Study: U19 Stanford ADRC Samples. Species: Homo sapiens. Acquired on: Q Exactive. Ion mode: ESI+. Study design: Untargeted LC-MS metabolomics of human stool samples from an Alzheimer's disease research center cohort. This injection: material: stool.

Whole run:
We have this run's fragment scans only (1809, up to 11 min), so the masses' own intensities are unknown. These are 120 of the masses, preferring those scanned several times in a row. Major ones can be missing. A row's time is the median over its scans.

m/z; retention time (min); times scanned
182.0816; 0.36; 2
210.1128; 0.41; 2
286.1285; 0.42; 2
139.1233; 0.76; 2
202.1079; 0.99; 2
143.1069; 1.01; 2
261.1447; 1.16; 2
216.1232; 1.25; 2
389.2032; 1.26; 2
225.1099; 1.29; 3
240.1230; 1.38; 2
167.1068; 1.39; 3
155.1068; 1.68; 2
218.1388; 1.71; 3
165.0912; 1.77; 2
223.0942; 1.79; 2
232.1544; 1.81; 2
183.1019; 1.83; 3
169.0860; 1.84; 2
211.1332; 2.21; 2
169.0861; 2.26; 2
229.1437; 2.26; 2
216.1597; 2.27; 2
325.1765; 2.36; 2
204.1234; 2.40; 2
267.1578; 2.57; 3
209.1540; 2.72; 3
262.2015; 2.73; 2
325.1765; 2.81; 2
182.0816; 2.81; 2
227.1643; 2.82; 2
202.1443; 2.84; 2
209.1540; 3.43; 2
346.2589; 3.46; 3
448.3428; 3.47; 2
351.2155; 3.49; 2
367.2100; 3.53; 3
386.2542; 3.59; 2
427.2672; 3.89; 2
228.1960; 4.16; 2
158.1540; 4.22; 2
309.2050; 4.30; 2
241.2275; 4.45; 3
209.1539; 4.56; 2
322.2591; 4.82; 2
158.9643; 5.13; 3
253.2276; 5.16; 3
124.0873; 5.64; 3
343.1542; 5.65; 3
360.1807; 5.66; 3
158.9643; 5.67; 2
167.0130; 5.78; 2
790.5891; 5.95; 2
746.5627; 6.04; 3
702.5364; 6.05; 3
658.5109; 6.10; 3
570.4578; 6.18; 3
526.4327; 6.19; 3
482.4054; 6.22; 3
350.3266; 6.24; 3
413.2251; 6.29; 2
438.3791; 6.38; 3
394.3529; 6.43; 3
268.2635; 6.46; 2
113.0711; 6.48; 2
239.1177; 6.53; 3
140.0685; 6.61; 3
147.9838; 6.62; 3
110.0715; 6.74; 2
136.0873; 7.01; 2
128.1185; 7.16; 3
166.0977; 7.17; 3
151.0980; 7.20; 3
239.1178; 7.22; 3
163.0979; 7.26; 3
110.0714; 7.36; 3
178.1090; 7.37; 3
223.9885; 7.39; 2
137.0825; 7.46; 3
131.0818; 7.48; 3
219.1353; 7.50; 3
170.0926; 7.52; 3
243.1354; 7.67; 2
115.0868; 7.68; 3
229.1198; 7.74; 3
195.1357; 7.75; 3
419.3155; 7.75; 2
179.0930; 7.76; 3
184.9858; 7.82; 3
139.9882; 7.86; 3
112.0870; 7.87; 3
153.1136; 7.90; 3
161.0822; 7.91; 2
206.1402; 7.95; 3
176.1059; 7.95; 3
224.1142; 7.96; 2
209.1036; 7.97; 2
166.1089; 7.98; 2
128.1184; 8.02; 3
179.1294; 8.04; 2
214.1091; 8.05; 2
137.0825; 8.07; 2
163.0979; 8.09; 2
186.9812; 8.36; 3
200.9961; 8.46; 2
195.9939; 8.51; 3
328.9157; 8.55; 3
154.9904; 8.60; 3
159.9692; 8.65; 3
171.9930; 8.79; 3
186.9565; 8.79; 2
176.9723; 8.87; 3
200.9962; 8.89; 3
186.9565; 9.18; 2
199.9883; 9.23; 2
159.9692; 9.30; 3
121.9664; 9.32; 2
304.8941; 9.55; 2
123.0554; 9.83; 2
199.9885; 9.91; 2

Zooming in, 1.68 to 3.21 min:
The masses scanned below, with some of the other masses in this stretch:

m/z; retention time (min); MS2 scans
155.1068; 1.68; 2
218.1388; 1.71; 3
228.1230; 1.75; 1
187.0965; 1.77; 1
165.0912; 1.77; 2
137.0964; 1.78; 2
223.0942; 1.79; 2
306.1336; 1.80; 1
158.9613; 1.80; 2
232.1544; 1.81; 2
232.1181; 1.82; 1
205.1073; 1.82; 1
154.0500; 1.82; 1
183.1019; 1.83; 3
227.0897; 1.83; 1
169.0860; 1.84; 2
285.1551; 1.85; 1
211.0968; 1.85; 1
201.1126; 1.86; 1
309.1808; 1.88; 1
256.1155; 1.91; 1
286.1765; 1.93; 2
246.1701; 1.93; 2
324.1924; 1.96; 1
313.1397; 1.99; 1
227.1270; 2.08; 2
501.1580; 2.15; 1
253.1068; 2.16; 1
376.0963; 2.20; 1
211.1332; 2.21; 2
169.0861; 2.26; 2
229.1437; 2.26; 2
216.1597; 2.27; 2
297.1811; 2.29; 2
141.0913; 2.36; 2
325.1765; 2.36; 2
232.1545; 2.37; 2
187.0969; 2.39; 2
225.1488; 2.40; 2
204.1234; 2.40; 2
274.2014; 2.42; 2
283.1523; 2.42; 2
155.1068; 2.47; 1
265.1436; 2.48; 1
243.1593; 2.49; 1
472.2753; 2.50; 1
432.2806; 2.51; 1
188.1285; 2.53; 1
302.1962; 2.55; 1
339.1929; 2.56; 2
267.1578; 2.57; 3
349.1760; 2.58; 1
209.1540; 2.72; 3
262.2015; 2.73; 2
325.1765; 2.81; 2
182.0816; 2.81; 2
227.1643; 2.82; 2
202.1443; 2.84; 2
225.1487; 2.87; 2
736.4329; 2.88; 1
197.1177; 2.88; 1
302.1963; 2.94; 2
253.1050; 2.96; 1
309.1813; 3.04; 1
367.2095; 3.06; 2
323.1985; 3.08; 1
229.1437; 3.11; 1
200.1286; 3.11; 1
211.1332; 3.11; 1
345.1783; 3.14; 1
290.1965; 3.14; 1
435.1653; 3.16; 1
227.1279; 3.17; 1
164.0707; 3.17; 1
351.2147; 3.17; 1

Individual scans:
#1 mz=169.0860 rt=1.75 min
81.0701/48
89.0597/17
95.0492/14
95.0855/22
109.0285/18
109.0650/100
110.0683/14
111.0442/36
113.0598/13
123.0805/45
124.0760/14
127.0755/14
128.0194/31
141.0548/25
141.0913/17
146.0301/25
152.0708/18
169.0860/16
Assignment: The ion is C9H13O3+.

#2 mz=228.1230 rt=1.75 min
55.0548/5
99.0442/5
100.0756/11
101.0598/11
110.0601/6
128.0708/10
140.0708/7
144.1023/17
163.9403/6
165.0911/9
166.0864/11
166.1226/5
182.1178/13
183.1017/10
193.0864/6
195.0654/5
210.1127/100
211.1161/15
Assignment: Ion C11H18NO4+, likely [M+H]+ of C11H17NO4; structure open.

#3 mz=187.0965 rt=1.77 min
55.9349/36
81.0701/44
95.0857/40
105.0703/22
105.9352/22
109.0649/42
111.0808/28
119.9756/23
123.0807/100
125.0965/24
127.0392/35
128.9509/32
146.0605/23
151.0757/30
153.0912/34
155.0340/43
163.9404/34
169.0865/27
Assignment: The ion is C9H15O4+.

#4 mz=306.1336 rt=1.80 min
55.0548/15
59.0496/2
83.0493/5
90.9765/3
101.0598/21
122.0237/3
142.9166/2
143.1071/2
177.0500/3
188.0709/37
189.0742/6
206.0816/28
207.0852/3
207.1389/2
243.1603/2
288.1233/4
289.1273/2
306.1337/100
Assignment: Best ion formula, uncertain: C16H20NO5+.

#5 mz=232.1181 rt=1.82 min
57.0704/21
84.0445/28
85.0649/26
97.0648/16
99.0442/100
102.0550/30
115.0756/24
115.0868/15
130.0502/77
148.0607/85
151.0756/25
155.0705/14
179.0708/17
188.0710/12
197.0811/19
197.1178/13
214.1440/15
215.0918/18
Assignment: Ion C10H18NO5+, likely [M+H]+ of C10H17NO5; structure open.
Ranked candidates for C10H17NO5 [M+H]+: CC(C)CC(=O)NC(CCC(=O)O)C(=O)O 0.26; Glu-C5:0, CCCCC(=O)NC(CCC(=O)O)C(=O)O (in silico) 0.08; 2-(2-methylbutanoylamino)pentanedioic acid, CCC(C)C(=O)NC(CCC(=O)O)C(=O)O 0.03; other 0.63

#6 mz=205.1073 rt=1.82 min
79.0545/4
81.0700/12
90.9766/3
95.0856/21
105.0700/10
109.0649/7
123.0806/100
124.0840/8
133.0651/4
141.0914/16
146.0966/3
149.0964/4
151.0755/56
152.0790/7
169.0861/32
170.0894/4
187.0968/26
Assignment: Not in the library, but it fragments like Hydroxysebacic acid (O=C(O)CCCCCCC(O)CC(=O)O) offset by -14.0157 = -CH2. 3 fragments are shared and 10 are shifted. Formula C9H16O5, [M+H]+. The link is tentative.

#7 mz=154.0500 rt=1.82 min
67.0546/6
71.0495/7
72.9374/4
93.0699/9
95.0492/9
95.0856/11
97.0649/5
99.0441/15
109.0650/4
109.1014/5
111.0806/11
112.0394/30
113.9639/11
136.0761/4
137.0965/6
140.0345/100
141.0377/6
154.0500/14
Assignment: Ion C7H8NO3+, likely [M+H]+ of C7H7NO3; structure open.

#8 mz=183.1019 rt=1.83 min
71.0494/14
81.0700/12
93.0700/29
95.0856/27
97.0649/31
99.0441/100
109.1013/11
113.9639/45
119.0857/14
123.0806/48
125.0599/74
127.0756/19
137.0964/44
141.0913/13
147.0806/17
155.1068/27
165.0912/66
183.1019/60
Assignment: The ion is C10H15O3+.

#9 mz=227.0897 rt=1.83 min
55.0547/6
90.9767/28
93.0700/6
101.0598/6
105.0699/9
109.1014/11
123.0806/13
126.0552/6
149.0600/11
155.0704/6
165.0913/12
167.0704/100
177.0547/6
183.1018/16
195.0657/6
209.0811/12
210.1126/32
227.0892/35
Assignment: Comes out with scan 6, and the two masses fit one molecule, C9H16O5, as [M+H]+ there and [M+Na]+ here. That would make the ion C9H16NaO5+.

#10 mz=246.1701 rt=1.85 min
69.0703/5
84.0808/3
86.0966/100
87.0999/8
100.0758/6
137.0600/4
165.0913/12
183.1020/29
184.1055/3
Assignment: The ion is C12H24NO4+.

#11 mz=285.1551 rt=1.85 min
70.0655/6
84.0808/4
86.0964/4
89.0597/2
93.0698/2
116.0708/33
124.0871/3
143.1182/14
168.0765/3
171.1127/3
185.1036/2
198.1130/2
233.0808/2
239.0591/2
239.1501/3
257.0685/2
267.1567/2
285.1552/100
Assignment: Best ion formula, uncertain: C12H21N4O4+.

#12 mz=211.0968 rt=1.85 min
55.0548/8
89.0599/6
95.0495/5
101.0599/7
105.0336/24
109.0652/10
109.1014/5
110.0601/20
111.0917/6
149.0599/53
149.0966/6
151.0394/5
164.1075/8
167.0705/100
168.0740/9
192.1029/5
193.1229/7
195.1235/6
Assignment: Ion C11H15O4+, likely [M+H]+ of C11H14O4; structure open.

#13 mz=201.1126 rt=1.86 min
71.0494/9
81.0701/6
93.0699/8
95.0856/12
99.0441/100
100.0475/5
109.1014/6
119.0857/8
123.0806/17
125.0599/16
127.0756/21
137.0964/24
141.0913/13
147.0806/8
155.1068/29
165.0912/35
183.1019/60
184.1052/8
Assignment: The ion is C10H17O4+.

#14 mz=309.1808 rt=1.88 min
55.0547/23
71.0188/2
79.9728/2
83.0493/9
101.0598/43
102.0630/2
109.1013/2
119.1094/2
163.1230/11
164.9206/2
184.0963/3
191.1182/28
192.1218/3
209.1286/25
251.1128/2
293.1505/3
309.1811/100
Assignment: The ion is C16H25N2O4+.

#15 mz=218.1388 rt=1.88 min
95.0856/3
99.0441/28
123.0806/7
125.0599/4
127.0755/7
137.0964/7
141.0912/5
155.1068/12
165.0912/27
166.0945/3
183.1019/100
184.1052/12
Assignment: Ion C10H20NO4+, likely [M+NH4]+ of C10H16O4; structure open.
Ranked candidates for C10H16O4 [M+NH4]+: 6,9-dioxo-decanoic acid, CC(=O)CCC(=O)CCCCC(=O)O 0.18; other 0.82

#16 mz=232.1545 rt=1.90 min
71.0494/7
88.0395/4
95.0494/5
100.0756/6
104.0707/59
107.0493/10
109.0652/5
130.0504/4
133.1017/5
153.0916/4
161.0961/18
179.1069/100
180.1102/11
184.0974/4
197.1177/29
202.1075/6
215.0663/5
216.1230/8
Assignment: The ion is C11H22NO4+.

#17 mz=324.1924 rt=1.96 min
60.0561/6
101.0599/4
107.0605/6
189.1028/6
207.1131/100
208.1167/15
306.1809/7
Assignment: Best ion formula, uncertain: C16H26N3O4+.

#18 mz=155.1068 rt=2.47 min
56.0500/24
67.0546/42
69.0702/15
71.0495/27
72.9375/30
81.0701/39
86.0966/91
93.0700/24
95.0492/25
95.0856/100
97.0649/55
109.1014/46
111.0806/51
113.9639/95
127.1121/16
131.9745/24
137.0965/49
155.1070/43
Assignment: Losses from the precursor: H2O to 137.0965, CO to 127.1121, CH2O2 to 109.1014, C2H4O2 to 95.0856. Small ions: 137.0965 C9H13O+, 111.0806 C7H11O+, 97.0649 C6H9O+, 95.0856 C7H11+, 86.0966 C5H12N+. No formula scored well. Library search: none.

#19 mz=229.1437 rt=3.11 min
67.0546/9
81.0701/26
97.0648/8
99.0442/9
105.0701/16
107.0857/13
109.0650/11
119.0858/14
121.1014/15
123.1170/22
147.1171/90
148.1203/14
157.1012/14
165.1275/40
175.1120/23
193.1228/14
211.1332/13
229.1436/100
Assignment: Level 3: C12H20O4 | [M+H]+ | FA 12:2;O2 or isomer. The places of the oxygens and of any double bond are not determined.

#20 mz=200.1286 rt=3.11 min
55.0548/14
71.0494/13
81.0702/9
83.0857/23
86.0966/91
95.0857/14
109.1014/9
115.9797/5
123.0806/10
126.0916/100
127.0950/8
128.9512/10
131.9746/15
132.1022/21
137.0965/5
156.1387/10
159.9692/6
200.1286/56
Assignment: The ion is C10H18NO3+.

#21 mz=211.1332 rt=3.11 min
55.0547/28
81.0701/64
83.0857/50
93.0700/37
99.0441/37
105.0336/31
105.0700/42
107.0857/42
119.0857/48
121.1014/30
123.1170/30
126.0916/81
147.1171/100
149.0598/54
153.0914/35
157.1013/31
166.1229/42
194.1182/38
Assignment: Elutes with scan 19, and together they fit one molecule, C12H20O4, as [M+H]+ there and [M+H-H2O]+ here. So this ion is probably C12H19O3+.

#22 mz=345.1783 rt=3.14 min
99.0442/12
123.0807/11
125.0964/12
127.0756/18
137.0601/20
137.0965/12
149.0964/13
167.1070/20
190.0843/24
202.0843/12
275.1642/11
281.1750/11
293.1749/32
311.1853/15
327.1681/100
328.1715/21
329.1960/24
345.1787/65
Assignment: Losses from the precursor: H2O to 327.1681. Small ions: 149.0964 C10H13O+, 137.0601 C8H9O2+, 127.0756 C7H11O2+, 125.0964 C8H13O+, 99.0442 C5H7O2+. Ranked ion formulas (unconfirmed): C17H26N2NaO4+, score 0.19. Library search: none.

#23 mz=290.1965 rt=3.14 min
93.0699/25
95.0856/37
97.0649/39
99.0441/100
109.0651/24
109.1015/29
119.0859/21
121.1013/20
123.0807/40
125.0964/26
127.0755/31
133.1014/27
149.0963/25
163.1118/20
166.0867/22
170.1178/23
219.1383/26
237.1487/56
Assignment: Best ion formula, uncertain: C14H28NO5+.

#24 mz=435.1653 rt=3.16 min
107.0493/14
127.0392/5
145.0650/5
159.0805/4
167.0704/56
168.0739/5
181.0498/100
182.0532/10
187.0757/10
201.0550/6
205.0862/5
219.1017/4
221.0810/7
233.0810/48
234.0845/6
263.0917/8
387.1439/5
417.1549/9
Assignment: Ion C22H27O9+, likely [M+H]+ of C22H26O9; structure open.
Ranked candidates for C22H26O9 [M+H]+: Ciwujiatone, COc1cc(C(=O)C2COC(c3cc(OC)c(O)c(OC)c3)C2CO)cc(OC)c1O 0.45; COc1cc(C2OCC3C2COC3(O)c2cc(OC)c(O)c(OC)c2)cc(OC)c1O (in silico) 0.03; other 0.52

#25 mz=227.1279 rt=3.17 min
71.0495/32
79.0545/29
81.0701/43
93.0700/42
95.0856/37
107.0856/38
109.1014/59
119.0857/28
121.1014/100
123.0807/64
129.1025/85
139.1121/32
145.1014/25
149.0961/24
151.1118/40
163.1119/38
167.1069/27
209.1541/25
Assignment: Losses from the precursor: C2H4O2 to 167.1069, CH2O2 + H2O to 163.1119, C5H8O4 to 95.0856, C6H10O4 to 81.0701. Small ions: 123.0807 C8H11O+, 121.1014 C9H13+, 109.1014 C8H13+, 93.0700 C7H9+, 81.0701 C6H9+. No formula scored well. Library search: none.

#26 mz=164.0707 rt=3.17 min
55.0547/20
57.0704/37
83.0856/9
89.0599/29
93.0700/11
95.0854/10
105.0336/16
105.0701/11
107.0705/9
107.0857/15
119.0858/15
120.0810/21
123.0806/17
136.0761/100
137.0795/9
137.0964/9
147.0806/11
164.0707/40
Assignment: The ion is C9H10NO2+.

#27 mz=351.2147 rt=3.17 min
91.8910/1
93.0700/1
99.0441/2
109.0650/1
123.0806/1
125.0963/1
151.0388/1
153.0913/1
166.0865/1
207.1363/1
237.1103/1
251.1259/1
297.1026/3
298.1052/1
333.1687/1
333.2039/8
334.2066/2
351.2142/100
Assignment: Losses from the precursor: H2O to 333.2039. Best ion formula, uncertain: C18H32NaO5+.

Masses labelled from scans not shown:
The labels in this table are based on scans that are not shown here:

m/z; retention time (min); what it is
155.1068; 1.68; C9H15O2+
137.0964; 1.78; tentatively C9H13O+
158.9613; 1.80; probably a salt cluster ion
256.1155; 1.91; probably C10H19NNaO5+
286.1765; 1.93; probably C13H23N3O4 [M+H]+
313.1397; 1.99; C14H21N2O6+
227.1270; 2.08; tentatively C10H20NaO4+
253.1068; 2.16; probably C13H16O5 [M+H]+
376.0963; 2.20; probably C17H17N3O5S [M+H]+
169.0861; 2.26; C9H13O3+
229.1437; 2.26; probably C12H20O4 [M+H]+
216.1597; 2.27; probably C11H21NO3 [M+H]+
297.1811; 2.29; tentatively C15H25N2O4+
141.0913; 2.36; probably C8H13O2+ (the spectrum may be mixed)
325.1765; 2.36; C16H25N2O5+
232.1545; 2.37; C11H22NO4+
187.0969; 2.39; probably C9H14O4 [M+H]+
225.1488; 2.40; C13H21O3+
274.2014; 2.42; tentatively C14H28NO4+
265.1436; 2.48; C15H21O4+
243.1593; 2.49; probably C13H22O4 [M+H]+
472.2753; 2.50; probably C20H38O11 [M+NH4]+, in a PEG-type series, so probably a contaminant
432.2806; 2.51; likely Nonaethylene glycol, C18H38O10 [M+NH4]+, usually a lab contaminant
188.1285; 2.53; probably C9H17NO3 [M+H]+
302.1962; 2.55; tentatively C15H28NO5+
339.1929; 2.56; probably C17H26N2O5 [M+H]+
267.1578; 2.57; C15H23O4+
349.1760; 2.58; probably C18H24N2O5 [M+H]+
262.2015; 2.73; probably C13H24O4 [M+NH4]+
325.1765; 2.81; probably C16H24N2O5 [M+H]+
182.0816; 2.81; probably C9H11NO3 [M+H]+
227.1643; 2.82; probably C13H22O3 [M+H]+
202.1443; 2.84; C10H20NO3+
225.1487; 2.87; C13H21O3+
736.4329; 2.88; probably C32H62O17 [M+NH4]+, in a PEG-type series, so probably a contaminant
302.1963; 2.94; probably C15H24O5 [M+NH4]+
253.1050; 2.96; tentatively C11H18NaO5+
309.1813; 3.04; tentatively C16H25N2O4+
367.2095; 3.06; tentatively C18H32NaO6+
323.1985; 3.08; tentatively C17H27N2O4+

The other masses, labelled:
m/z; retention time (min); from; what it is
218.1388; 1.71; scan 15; probably C10H16O4 [M+NH4]+
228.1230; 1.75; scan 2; probably C11H17NO4 [M+H]+
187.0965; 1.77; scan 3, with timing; probably [M+H-H2O]+ of the molecule that gives 205.1073 (C9H16O5)
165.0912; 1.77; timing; probably [M+H-2H2O]+ of the molecule that gives 218.1388 (C10H16O4)
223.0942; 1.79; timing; probably [M+Na]+ of the molecule that gives 218.1388 (C10H16O4)
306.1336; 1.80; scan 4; tentatively C16H20NO5+
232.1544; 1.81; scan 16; C11H22NO4+
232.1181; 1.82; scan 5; probably C10H17NO5 [M+H]+
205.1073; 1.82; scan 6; probably C9H16O5 [M+H]+
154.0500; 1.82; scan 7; probably C7H7NO3 [M+H]+
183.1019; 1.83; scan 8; C10H15O3+
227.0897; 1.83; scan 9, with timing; probably [M+Na]+ of the molecule that gives 205.1073 (C9H16O5)
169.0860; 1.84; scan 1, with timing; probably [M+H-2H2O]+ of the molecule that gives 205.1073 (C9H16O5)
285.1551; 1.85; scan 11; tentatively C12H21N4O4+
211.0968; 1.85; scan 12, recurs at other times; probably C11H14O4 [M+H]+ (perhaps background, or a peak's tail)
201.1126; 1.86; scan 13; C10H17O4+
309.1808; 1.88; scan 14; C16H25N2O4+
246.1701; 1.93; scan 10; C12H24NO4+
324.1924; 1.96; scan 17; tentatively C16H26N3O4+
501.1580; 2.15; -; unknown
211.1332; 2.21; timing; probably [M+H-H2O]+ of the molecule that gives 229.1437 (C12H20O4)
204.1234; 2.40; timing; probably [M+NH4]+ of the molecule that gives 187.0969 (C9H14O4)
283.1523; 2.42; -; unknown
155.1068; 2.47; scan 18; unknown
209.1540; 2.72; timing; probably [M+H-2H2O]+ of the molecule that gives 262.2015 (C13H24O4)
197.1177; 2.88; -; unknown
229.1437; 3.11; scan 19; tentatively FA 12:2;O2 or an isomer, C12H20O4 [M+H]+
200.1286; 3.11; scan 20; C10H18NO3+
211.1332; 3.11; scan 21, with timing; probably [M+H-H2O]+ of the molecule that gives 229.1437 (tentatively FA 12:2;O2 or an isomer)
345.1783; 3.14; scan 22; unknown
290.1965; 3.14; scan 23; tentatively C14H28NO5+
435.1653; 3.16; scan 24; probably C22H26O9 [M+H]+
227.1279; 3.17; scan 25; unknown
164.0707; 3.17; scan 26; C9H10NO2+
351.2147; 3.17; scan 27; tentatively C18H32NaO5+

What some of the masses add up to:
- At 1.71 min, 3 masses probably come from one molecule, C10H16O4: 218.1388 [M+NH4]+, 223.0942 [M+Na]+ and 165.0912 [M+H-2H2O]+.
- At 1.82 min, 4 masses probably come from one molecule, C9H16O5: 205.1073 [M+H]+, 227.0897 [M+Na]+, 187.0965 [M+H-H2O]+ and 169.0860 [M+H-2H2O]+.
- At 2.26 min, 2 masses probably come from one molecule, C12H20O4: 229.1437 [M+H]+ and 211.1332 [M+H-H2O]+.
- At 2.39 min, 2 masses probably come from one molecule, C9H14O4: 187.0969 [M+H]+ and 204.1234 [M+NH4]+.
- At 2.73 min, 2 masses probably come from one molecule, C13H24O4: 262.2015 [M+NH4]+ and 209.1540 [M+H-2H2O]+.
- At 3.11 min, 2 masses probably come from one molecule, tentatively FA 12:2;O2 or an isomer (C12H20O4): 229.1437 [M+H]+ and 211.1332 [M+H-H2O]+.